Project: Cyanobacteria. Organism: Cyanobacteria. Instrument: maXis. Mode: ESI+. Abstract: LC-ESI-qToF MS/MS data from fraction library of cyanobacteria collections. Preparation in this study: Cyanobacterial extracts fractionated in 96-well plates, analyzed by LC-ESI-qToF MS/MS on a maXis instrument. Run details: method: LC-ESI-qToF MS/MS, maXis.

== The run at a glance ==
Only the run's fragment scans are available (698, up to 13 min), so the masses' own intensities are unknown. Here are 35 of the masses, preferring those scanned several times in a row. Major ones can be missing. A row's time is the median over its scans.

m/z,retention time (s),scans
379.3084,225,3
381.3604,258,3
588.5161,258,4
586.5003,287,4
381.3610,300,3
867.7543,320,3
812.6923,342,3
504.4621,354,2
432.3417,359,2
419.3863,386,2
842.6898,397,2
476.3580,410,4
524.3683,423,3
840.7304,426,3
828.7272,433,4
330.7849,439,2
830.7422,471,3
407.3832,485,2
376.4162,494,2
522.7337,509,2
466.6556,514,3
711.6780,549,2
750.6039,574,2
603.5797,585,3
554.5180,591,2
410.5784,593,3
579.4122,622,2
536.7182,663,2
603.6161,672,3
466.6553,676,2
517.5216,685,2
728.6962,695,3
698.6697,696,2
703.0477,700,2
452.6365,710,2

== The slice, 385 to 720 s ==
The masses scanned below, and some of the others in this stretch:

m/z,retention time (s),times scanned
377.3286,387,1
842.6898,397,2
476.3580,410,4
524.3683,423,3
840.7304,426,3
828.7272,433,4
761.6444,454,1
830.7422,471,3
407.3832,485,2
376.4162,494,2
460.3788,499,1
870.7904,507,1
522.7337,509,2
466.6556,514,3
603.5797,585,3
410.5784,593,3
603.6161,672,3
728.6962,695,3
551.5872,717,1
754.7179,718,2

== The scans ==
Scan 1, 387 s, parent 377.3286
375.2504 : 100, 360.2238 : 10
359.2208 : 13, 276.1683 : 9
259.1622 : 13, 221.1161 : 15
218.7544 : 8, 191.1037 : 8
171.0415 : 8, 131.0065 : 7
Best ion formula, uncertain: C21H45O5+. A better scan would help confirm this. Some main peaks are unassigned, so the spectrum may be mixed.

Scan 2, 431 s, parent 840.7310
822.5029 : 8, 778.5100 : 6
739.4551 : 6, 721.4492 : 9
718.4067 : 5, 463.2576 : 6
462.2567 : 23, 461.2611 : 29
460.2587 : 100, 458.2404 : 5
Best ion formula, uncertain: C50H98NO8+.

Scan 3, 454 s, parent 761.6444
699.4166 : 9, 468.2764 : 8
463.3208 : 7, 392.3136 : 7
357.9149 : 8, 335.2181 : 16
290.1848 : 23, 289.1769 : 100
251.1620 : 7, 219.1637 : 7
Best ion formula, uncertain: C44H86N2NaO6+. A better scan would help confirm this. Estimated probability 0.81.

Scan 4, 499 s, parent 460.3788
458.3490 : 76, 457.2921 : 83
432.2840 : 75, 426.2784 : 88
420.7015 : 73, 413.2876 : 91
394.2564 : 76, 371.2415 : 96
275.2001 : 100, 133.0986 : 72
Best ion formula, uncertain: C29H50NO3+.

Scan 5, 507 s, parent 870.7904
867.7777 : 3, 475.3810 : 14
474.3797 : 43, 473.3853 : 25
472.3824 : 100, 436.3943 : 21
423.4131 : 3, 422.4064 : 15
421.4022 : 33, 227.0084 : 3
Peaks explained: 472.3824 C30H50NO3+, 436.3943 C31H50N+, 421.4022 C28H53O2+. Best ion formula, uncertain: C56H104NO5+. Estimated probability 0.56.

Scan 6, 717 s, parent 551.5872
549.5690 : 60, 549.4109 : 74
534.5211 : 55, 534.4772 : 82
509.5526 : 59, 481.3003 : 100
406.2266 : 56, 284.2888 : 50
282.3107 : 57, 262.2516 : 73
Best ion formula, uncertain: C36H75N2O+. Another ion of the same compound would help confirm this.

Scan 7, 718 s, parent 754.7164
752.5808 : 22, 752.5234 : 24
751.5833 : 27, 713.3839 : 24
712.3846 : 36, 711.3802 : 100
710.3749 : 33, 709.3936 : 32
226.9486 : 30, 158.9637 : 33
Best ion formula, uncertain: C50H92NO3+. A better scan would help confirm this. Some main peaks are unassigned, so the spectrum may be mixed.

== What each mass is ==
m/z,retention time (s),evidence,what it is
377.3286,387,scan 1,tentatively C21H45O5+ (the spectrum may be mixed)
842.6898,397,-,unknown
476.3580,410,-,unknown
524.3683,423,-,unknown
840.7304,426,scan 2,tentatively C50H98NO8+
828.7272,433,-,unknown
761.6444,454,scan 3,tentatively C44H86N2NaO6+
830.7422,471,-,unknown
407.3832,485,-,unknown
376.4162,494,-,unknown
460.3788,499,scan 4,tentatively C29H50NO3+
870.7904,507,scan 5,tentatively C56H104NO5+
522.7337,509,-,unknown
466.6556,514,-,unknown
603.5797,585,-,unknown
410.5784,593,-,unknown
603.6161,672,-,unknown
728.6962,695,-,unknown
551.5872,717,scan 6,tentatively C36H75N2O+
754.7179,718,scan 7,tentatively C50H92NO3+ (the spectrum may be mixed)